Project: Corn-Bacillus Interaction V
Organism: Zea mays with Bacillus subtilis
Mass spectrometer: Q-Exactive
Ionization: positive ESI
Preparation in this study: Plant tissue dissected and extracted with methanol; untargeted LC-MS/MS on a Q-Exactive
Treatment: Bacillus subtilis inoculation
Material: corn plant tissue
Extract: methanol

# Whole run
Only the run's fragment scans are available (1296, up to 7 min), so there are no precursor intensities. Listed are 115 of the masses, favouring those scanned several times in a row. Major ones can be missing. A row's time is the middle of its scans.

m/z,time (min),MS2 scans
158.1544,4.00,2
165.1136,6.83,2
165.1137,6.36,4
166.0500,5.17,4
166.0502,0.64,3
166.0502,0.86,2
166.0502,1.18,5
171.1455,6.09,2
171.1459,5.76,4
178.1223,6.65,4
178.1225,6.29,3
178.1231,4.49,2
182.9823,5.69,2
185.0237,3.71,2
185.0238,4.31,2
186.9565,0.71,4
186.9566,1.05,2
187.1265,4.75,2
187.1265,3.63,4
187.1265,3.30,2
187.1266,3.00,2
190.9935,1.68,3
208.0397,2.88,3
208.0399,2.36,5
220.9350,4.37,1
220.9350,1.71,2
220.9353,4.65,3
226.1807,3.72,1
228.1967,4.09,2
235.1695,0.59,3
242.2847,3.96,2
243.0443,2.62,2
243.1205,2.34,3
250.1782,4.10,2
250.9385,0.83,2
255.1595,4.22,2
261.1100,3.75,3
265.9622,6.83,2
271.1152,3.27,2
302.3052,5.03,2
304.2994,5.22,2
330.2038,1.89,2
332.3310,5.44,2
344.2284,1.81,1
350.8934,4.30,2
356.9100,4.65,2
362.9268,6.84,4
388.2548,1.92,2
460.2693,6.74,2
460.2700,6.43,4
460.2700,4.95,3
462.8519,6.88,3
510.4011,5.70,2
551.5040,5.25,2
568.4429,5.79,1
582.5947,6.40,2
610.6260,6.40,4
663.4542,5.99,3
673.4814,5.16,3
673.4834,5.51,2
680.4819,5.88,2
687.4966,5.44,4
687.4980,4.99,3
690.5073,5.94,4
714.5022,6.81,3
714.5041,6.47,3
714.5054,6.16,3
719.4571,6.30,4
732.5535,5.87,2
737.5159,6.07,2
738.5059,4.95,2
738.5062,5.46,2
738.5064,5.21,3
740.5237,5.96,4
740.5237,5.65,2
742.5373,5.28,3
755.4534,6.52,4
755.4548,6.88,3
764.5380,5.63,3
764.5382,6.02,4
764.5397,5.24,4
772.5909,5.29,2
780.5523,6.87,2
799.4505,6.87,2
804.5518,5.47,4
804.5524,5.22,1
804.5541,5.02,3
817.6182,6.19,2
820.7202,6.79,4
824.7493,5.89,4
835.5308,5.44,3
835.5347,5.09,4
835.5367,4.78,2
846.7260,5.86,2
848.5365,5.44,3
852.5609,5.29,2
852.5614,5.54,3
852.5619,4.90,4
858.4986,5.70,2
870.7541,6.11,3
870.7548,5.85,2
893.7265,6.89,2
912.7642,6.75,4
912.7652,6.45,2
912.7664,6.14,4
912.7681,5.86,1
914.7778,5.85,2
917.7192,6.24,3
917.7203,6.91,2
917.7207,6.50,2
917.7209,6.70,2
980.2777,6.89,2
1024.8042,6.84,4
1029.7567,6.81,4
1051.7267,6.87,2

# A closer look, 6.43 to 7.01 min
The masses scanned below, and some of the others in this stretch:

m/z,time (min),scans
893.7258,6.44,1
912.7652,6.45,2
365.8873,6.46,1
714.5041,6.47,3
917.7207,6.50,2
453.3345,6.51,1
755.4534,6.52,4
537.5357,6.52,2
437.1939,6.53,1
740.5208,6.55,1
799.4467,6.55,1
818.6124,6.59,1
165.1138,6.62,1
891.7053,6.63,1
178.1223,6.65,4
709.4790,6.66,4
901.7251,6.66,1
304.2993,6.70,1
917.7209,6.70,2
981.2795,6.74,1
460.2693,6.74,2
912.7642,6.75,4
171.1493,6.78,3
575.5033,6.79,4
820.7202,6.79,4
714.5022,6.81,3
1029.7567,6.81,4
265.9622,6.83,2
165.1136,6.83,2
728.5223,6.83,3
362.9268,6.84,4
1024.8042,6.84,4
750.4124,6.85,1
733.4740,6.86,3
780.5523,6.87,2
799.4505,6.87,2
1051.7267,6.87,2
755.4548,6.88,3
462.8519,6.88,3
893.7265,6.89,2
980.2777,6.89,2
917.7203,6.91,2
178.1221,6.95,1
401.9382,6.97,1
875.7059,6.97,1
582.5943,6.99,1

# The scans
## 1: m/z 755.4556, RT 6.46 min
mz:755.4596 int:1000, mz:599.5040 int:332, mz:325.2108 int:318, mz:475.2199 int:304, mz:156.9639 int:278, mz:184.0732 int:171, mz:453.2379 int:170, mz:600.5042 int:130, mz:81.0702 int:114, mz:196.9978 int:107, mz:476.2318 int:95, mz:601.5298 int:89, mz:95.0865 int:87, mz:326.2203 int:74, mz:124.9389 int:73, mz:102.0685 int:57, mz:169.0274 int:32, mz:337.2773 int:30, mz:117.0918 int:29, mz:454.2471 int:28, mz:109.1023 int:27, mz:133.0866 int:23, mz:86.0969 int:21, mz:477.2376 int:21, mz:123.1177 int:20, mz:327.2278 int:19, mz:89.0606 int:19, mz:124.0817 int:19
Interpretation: Fragments with one fitting formula: 133.0866 C6H13O3+, 123.1177 C9H15+, 117.0918 C6H13O2+, 109.1023 C8H13+, 95.0865 C7H11+, 89.0606 C4H9O2+, 86.0969 C5H12N+, 81.0702 C6H9+. Formula: undetermined. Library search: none.

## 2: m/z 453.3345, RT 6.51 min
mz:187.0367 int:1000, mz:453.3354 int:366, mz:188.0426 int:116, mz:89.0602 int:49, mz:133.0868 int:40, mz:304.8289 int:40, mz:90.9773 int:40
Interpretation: Ion formula probably C28H46NaO3+. Another ion of the same compound would help confirm this. Confidence 0.74.
Peak formulas, by exact mass:
- 453.3354 C28H46NaO3+ precursor
- 187.0367 C9H8NaO3+

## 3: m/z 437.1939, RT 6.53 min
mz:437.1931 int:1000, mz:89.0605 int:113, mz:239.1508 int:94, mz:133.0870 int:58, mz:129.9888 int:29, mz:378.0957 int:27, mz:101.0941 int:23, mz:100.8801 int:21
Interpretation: Fragments with one fitting formula: 133.0870 C6H13O3+, 89.0605 C4H9O2+. Possible markers: 133.0870 (polyethylene glycol unit), 89.0605 (polyethylene glycol unit). Formula: undetermined. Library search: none.

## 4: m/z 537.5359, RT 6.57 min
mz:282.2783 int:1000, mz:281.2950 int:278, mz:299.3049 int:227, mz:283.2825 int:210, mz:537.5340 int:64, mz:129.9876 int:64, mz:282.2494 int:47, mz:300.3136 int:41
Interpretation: [M+H]+ of C34H68N2O2; a weak lead is N-[2-(hexadecanoylamino)ethyl]hexadecanamide, CCCCCCCCCCCCCCCC(=O)NCCNC(=O)CCCCCCCCCCCCCCC or something close to it. Confidence 0.68. Class: Fatty Acyls.
Peak formulas, by exact mass:
- 537.5340 C34H69N2O2+ precursor
- 299.3049 C18H39N2O+
- 282.2783 C18H36NO+
- 281.2950 C18H37N2+

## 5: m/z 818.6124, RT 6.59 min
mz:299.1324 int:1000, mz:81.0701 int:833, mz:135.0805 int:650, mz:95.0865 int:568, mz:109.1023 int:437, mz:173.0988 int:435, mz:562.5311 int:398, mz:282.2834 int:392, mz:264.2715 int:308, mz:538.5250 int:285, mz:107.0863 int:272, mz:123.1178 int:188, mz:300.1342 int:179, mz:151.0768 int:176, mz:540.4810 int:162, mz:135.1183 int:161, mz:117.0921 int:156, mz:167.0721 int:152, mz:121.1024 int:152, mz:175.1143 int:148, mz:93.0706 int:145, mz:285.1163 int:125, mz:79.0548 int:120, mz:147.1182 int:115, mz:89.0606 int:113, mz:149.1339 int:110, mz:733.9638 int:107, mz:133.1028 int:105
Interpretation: Fragments with one fitting formula: 123.1178 C9H15+, 117.0921 C6H13O2+, 107.0863 C8H11+, 95.0865 C7H11+, 93.0706 C7H9+, 89.0606 C4H9O2+, 81.0701 C6H9+, 79.0548 C6H7+. Formula: undetermined. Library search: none.

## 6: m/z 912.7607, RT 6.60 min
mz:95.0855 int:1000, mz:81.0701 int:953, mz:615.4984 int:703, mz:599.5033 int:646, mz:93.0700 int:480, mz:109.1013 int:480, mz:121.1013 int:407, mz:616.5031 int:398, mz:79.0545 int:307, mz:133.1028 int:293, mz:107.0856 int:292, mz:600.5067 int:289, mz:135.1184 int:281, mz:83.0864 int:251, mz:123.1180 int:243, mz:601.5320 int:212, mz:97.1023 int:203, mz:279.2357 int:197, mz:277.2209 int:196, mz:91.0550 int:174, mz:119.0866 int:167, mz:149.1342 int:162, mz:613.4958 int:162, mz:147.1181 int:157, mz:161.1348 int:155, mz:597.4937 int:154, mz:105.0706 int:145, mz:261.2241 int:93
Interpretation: Ion formula probably C57H102NO7+.
Peak formulas, by exact mass:
- 616.5031 C39H68O5+•
- 615.4984 C39H67O5+
- 599.5033 C39H67O4+
- 121.1013 C9H13+
- 109.1013 C8H13+
- 107.0856 C8H11+
- 105.0706 C8H9+
- 97.1023 C7H13+
- 95.0855 C7H11+
- 93.0700 C7H9+
- 91.0550 C7H7+
- 83.0864 C6H11+
- 81.0701 C6H9+
- 79.0545 C6H7+

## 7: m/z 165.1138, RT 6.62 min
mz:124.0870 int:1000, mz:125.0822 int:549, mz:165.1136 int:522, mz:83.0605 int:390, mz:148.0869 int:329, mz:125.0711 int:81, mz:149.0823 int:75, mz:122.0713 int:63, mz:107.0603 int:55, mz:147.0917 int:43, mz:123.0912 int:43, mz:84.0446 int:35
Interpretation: The ion is C8H13N4+. Confidence 1.00.
Peak formulas, by exact mass:
- 165.1136 C8H13N4+ precursor
- 149.0823 C7H9N4+ (loss of CH4)
- 148.0869 C8H10N3+ (loss of NH3)
- 125.0822 C5H9N4+ (loss of C3H4)
- 124.0870 C6H10N3+ (loss of C2H3N)
- 123.0912 C7H11N2+ (loss of CH2N2)
- 122.0713 C6H8N3+ (loss of C2H5N)
- 107.0603 C6H7N2+ (loss of C2H6N2)
- 83.0605 C4H7N2+ (loss of C4H6N2)

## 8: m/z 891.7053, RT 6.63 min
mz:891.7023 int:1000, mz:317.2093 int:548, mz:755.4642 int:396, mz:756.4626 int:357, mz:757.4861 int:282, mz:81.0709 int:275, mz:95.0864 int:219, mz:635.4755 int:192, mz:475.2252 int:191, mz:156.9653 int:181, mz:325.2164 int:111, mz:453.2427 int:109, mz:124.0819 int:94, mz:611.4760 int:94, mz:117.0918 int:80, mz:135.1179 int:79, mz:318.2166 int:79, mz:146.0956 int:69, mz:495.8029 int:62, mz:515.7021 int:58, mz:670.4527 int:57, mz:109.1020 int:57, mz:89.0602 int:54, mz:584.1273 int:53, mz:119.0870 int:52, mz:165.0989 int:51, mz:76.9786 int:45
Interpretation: Fragments with one fitting formula: 135.1179 C10H15+, 117.0918 C6H13O2+, 109.1020 C8H13+, 95.0864 C7H11+, 89.0602 C4H9O2+, 81.0709 C6H9+. Formula: undetermined. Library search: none.

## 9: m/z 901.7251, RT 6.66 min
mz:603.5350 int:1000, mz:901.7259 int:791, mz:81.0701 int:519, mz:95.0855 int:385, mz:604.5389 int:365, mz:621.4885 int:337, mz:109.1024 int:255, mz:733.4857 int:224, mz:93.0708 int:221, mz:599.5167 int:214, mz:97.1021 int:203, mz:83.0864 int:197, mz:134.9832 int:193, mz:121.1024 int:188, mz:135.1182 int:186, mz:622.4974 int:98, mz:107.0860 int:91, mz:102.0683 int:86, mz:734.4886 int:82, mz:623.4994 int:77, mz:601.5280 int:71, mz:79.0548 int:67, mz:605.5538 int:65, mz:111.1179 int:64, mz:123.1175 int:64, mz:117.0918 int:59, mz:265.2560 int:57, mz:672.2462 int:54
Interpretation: Ion formula probably C57H98NaO6+.
Peak formulas, by exact mass:
- 901.7259 C57H98NaO6+ precursor
- 623.4994 C39H68NaO4+
- 605.5538 C39H73O4+
- 123.1175 C9H15+
- 117.0918 C6H13O2+
- 111.1179 C8H15+
- 107.0860 C8H11+
- 97.1021 C7H13+
- 95.0855 C7H11+
- 93.0708 C7H9+
- 83.0864 C6H11+
- 81.0701 C6H9+
- 79.0548 C6H7+

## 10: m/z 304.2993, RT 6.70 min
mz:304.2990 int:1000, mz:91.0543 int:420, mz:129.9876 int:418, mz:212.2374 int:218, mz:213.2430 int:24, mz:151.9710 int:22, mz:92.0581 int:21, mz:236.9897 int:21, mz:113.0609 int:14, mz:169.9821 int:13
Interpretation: The ion is C21H38N+. Confidence 0.97. Class: Benzene and substituted derivatives. A better scan would help confirm this.
Peak formulas, by exact mass:
- 304.2990 C21H38N+ precursor
- 212.2374 C14H30N+ (loss of C7H8)
- 91.0543 C7H7+

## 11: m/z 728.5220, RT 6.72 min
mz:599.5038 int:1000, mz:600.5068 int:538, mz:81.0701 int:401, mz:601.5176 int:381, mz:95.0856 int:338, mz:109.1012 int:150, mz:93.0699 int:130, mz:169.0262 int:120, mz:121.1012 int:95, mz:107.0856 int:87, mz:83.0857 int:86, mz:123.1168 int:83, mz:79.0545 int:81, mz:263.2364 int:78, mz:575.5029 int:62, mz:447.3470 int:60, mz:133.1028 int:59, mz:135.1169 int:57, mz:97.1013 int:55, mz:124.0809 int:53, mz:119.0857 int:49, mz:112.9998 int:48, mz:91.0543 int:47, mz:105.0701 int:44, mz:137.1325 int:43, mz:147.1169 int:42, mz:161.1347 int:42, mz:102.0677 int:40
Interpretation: Likely CCCCCC=CCC=CCCCCCCCC(=O)OCC(COP(=O)(O)OC)OC(=O)CCCCCCCC=CCC=CCCCCC or a close isomer (C40H71O8P, [M+NH4]+). Confidence 0.71.
Peak formulas, by exact mass:
- 601.5176 C39H69O4+
- 599.5038 C39H67O4+
- 575.5029 C37H67O4+
- 447.3470 C28H47O4+
- 263.2364 C18H31O+
- 169.0262 C4H10O5P+
- 147.1169 C11H15+
- 137.1325 C10H17+
- 135.1169 C10H15+
- 123.1168 C9H15+
- 121.1012 C9H13+
- 119.0857 C9H11+
- 112.9998 CH6O4P+
- 109.1012 C8H13+
- 107.0856 C8H11+
- 105.0701 C8H9+
- 97.1013 C7H13+
- 95.0856 C7H11+
- 93.0699 C7H9+
- 91.0543 C7H7+
- 83.0857 C6H11+
- 81.0701 C6H9+
- 79.0545 C6H7+

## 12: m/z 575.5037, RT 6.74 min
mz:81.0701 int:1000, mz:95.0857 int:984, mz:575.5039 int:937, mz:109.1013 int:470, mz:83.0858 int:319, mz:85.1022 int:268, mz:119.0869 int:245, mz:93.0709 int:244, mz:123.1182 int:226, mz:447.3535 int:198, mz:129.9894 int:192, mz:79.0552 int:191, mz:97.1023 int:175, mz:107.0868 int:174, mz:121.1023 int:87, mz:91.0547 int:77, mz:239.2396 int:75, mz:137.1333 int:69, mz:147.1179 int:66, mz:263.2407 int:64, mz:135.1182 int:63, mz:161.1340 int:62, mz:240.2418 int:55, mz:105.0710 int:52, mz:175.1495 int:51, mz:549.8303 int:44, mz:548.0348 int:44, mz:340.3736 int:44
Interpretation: Ion formula probably C37H67O4+. This spectrum alone may not be enough to confirm it. Confidence 0.71.
Peak formulas, by exact mass:
- 575.5039 C37H67O4+ precursor
- 147.1179 C11H15+
- 137.1333 C10H17+
- 109.1013 C8H13+
- 95.0857 C7H11+
- 93.0709 C7H9+
- 91.0547 C7H7+
- 85.1022 C6H13+
- 83.0858 C6H11+
- 81.0701 C6H9+
- 79.0552 C6H7+

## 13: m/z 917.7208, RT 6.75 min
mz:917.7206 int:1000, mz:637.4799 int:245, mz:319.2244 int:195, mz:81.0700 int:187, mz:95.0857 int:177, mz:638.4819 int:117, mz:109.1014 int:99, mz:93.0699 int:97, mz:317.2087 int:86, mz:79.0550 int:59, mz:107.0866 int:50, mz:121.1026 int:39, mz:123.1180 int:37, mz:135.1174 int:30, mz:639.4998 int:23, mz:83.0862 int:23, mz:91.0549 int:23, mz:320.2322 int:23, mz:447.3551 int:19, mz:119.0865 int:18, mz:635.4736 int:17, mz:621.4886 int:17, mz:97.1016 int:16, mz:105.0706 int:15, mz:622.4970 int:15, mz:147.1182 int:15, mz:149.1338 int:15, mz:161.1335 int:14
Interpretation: Ion formula probably C57H98NaO7+.
Peak formulas, by exact mass:
- 917.7206 C57H98NaO7+ precursor
- 319.2244 C18H32NaO3+
- 317.2087 C18H30NaO3+
- 161.1335 C12H17+
- 135.1174 C10H15+
- 119.0865 C9H11+
- 109.1014 C8H13+
- 107.0866 C8H11+
- 105.0706 C8H9+
- 97.1016 C7H13+
- 95.0857 C7H11+
- 93.0699 C7H9+
- 91.0549 C7H7+
- 83.0862 C6H11+
- 81.0700 C6H9+
- 79.0550 C6H7+

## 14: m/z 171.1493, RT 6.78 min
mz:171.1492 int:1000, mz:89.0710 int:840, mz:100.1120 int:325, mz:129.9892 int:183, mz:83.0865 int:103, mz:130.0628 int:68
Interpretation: Likely formula C9H18N2O ([M+H]+, ion C9H19N2O+). Confidence 0.96.
Candidates for C9H18N2O [M+H]+, with the chance of each:
- 1-Cyclohexyl-3-ethylurea, CCNC(=O)NC1CCCCC1: 0.23
- 2-amino-N-cyclohexylpropanamide, CC(N)C(=O)NC1CCCCC1: 0.07
- something else: 0.70
Peak formulas, by exact mass:
- 171.1492 C9H19N2O+ precursor
- 100.1120 C6H14N+ (loss of C3H5NO)
- 89.0710 C3H9N2O+ (loss of C6H10)
- 83.0865 C6H11+ (loss of C3H8N2O)

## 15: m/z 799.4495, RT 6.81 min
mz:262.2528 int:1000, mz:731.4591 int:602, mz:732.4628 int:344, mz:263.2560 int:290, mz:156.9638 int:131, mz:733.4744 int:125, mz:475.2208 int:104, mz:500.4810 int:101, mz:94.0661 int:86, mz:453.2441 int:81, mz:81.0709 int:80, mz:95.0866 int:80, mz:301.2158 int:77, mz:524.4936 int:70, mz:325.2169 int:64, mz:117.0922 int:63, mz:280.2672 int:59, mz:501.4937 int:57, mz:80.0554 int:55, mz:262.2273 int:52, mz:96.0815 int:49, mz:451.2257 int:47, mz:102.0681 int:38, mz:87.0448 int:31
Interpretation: Fragments with one fitting formula: 95.0866 C7H11+, 94.0661 C6H8N+, 81.0709 C6H9+. Formula: undetermined. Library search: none.

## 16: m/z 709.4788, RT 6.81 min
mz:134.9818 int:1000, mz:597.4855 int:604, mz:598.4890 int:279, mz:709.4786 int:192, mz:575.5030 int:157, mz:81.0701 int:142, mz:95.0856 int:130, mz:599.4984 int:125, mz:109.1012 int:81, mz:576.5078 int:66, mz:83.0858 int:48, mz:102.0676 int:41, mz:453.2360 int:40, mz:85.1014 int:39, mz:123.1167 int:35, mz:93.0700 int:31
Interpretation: Likely formula C38H71O8P ([M+Na]+, ion C38H71NaO8P+). Confidence 0.99. Class: Glycerophospholipids.
Candidates for C38H71O8P [M+Na]+, with the chance of each:
- CCCCCC=CCC=CCCCCCCCC(=O)OC(COC(=O)CCCCCCCCCCCCCCC)COP(=O)(O)OC: 0.21
- CCCC=CCC=CCCCCCCCC(=O)OC(COC(=O)CCCCCCCCCCCCCCCCC)COP(=O)(O)OC: 0.04
- CCCCCC=CCC=CCCCCCCCCCC(=O)OC(COC(=O)CCCCCCCCCCCCC)COP(=O)(O)OC: 0.03
- CCCCCCC=CCC=CCCCCCCCC(=O)OC(COC(=O)CCCCCCCCCCCCCC)COP(=O)(O)OC: 0.03
- something else: 0.69
Peak formulas, by exact mass:
- 709.4786 C38H71NaO8P+ precursor
- 599.4984 C37H68NaO4+
- 134.9818 CH5NaO4P+
- 109.1012 C8H13+
- 95.0856 C7H11+
- 83.0858 C6H11+
- 81.0701 C6H9+

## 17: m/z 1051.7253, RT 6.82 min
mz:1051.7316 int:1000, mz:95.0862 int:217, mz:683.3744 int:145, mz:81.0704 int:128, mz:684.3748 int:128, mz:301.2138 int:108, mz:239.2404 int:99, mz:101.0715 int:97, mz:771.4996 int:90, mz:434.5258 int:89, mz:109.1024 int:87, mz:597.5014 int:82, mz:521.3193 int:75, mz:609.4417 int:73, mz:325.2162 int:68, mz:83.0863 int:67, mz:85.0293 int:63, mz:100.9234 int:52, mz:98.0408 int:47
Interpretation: Fragments with one fitting formula: 101.0715 C4H9N2O+, 95.0862 C7H11+, 85.0293 C4H5O2+, 83.0863 C6H11+, 81.0704 C6H9+. Formula: undetermined. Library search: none.

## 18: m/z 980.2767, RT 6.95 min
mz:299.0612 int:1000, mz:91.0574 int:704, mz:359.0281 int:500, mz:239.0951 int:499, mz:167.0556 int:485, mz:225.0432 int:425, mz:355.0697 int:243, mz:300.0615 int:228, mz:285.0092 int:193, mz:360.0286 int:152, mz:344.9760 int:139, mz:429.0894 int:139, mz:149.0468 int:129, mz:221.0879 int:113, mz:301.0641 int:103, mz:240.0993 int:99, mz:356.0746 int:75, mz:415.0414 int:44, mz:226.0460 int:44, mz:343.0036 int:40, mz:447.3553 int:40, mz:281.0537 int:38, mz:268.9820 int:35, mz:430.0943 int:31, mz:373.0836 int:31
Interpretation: Reads as siloxane background ion. Confidence 0.95.

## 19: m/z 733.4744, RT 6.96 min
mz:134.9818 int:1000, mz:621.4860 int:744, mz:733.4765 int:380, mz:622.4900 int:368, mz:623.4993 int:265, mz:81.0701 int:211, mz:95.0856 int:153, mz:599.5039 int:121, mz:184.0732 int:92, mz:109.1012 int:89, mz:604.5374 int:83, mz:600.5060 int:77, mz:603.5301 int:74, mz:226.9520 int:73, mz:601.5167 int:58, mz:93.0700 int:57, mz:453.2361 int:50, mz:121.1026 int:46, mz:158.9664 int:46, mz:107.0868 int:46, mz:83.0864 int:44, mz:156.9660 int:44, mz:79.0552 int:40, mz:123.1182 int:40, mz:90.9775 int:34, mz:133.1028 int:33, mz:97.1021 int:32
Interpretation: [M+Na]+ of C40H71O8P; a weak lead is CCCCCC=CCC=CCCCCCCCC(=O)OCC(COP(=O)(O)OC)OC(=O)CCCCCCCC=CCC=CCCCCC or something close to it. A better scan would help confirm this. Confidence 0.56.
Peak formulas, by exact mass:
- 733.4765 C40H71NaO8P+ precursor
- 623.4993 C39H68NaO4+
- 453.2361 C22H39NaO6P+
- 156.9660 C3H3NaO4P+
- 134.9818 CH5NaO4P+
- 109.1012 C8H13+
- 95.0856 C7H11+
- 93.0700 C7H9+
- 83.0864 C6H11+
- 81.0701 C6H9+
- 79.0552 C6H7+

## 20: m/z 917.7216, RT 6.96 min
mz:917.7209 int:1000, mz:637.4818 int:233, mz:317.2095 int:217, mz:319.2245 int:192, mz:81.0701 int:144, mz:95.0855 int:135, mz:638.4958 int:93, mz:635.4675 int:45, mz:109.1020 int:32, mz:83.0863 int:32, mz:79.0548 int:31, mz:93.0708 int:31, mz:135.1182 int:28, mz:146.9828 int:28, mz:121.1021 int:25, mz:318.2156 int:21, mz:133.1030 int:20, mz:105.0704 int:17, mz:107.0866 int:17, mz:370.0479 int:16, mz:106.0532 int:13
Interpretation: Ion formula probably C57H98NaO7+.
Peak formulas, by exact mass:
- 917.7209 C57H98NaO7+ precursor
- 319.2245 C18H32NaO3+
- 121.1021 C9H13+
- 109.1020 C8H13+
- 107.0866 C8H11+
- 105.0704 C8H9+
- 95.0855 C7H11+
- 93.0708 C7H9+
- 83.0863 C6H11+
- 81.0701 C6H9+
- 79.0548 C6H7+

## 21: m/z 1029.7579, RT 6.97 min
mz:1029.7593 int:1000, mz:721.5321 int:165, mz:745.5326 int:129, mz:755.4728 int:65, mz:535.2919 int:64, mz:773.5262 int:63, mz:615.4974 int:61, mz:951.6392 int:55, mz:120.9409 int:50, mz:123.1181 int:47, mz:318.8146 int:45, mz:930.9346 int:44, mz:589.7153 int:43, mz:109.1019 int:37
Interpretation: Ion formula probably C59H106NaO12+. Another ion of the same compound would help confirm this.

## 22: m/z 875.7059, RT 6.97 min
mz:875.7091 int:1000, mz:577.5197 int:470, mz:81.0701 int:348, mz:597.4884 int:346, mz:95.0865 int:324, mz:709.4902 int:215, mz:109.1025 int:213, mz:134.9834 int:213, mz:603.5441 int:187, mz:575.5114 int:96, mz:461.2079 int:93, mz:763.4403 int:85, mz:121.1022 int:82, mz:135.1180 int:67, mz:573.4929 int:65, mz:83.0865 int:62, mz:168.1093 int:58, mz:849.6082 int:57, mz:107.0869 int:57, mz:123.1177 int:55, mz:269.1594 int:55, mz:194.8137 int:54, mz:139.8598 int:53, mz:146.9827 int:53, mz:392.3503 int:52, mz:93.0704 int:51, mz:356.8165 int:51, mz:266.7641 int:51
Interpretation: The ion is C55H96NaO6+. Another ion of the same compound would help confirm this.

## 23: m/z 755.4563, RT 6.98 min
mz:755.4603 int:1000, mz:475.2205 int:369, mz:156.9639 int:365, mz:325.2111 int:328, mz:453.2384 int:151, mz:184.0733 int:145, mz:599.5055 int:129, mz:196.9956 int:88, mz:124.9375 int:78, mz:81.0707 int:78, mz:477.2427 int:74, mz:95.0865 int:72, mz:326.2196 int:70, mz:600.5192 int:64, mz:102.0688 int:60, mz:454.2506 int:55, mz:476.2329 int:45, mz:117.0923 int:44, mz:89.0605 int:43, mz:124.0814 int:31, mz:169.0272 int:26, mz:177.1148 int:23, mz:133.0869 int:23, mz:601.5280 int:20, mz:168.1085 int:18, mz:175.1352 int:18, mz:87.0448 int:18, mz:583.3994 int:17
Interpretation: Fragments with one fitting formula: 133.0869 C6H13O3+, 95.0865 C7H11+, 89.0605 C4H9O2+, 81.0707 C6H9+. Formula: undetermined. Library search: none.

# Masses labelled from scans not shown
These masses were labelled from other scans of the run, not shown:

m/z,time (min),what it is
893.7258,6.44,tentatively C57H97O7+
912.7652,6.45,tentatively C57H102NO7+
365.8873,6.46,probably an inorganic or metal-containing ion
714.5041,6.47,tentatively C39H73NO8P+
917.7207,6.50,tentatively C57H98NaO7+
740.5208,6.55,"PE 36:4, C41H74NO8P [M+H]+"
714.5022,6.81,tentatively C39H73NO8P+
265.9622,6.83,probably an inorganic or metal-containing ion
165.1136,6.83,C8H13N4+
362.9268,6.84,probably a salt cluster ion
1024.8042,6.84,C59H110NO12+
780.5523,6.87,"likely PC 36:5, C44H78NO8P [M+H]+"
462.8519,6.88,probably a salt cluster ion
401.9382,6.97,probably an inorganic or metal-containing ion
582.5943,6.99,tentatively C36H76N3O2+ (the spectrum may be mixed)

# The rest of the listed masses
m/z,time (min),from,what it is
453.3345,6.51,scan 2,tentatively C28H46NaO3+
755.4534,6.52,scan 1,unknown
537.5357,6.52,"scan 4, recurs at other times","tentatively N-[2-(hexadecanoylamino)ethyl]hexadecanamide or an isomer, C34H68N2O2 [M+H]+, usually a lab contaminant (perhaps background, or a peak's tail)"
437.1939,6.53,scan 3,unknown
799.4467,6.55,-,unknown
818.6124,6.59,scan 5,unknown
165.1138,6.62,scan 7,C8H13N4+
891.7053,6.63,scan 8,unknown
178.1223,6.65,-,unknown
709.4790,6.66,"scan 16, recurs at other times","probably C38H71O8P [M+Na]+ (perhaps background, or a peak's tail)"
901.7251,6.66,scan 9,tentatively C57H98NaO6+
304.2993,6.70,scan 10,probably C21H38N+
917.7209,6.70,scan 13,tentatively C57H98NaO7+
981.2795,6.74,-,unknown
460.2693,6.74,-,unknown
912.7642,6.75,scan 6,tentatively C57H102NO7+
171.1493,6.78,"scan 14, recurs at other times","probably C9H18N2O [M+H]+ (perhaps background, or a peak's tail)"
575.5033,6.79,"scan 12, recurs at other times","tentatively C37H67O4+ (perhaps background, or a peak's tail)"
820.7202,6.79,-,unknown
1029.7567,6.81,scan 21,tentatively C59H106NaO12+
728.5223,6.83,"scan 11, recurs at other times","likely CCCCCC=CCC=CCCCCCCCC(=O)OCC(COP(=O)(O)OC)OC(=O)CCCCCCCC=CCC=CCCCCC or an isomer, C40H71O8P [M+NH4]+ (perhaps background, or a peak's tail)"
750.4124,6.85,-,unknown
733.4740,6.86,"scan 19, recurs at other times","tentatively CCCCCC=CCC=CCCCCCCCC(=O)OCC(COP(=O)(O)OC)OC(=O)CCCCCCCC=CCC=CCCCCC or an isomer, C40H71O8P [M+Na]+ (perhaps background, or a peak's tail)"
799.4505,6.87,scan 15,unknown
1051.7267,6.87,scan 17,unknown
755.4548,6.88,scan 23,unknown
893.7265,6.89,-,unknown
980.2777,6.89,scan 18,probably a siloxane background ion
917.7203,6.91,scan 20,tentatively C57H98NaO7+
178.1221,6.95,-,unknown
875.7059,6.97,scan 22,probably C55H96NaO6+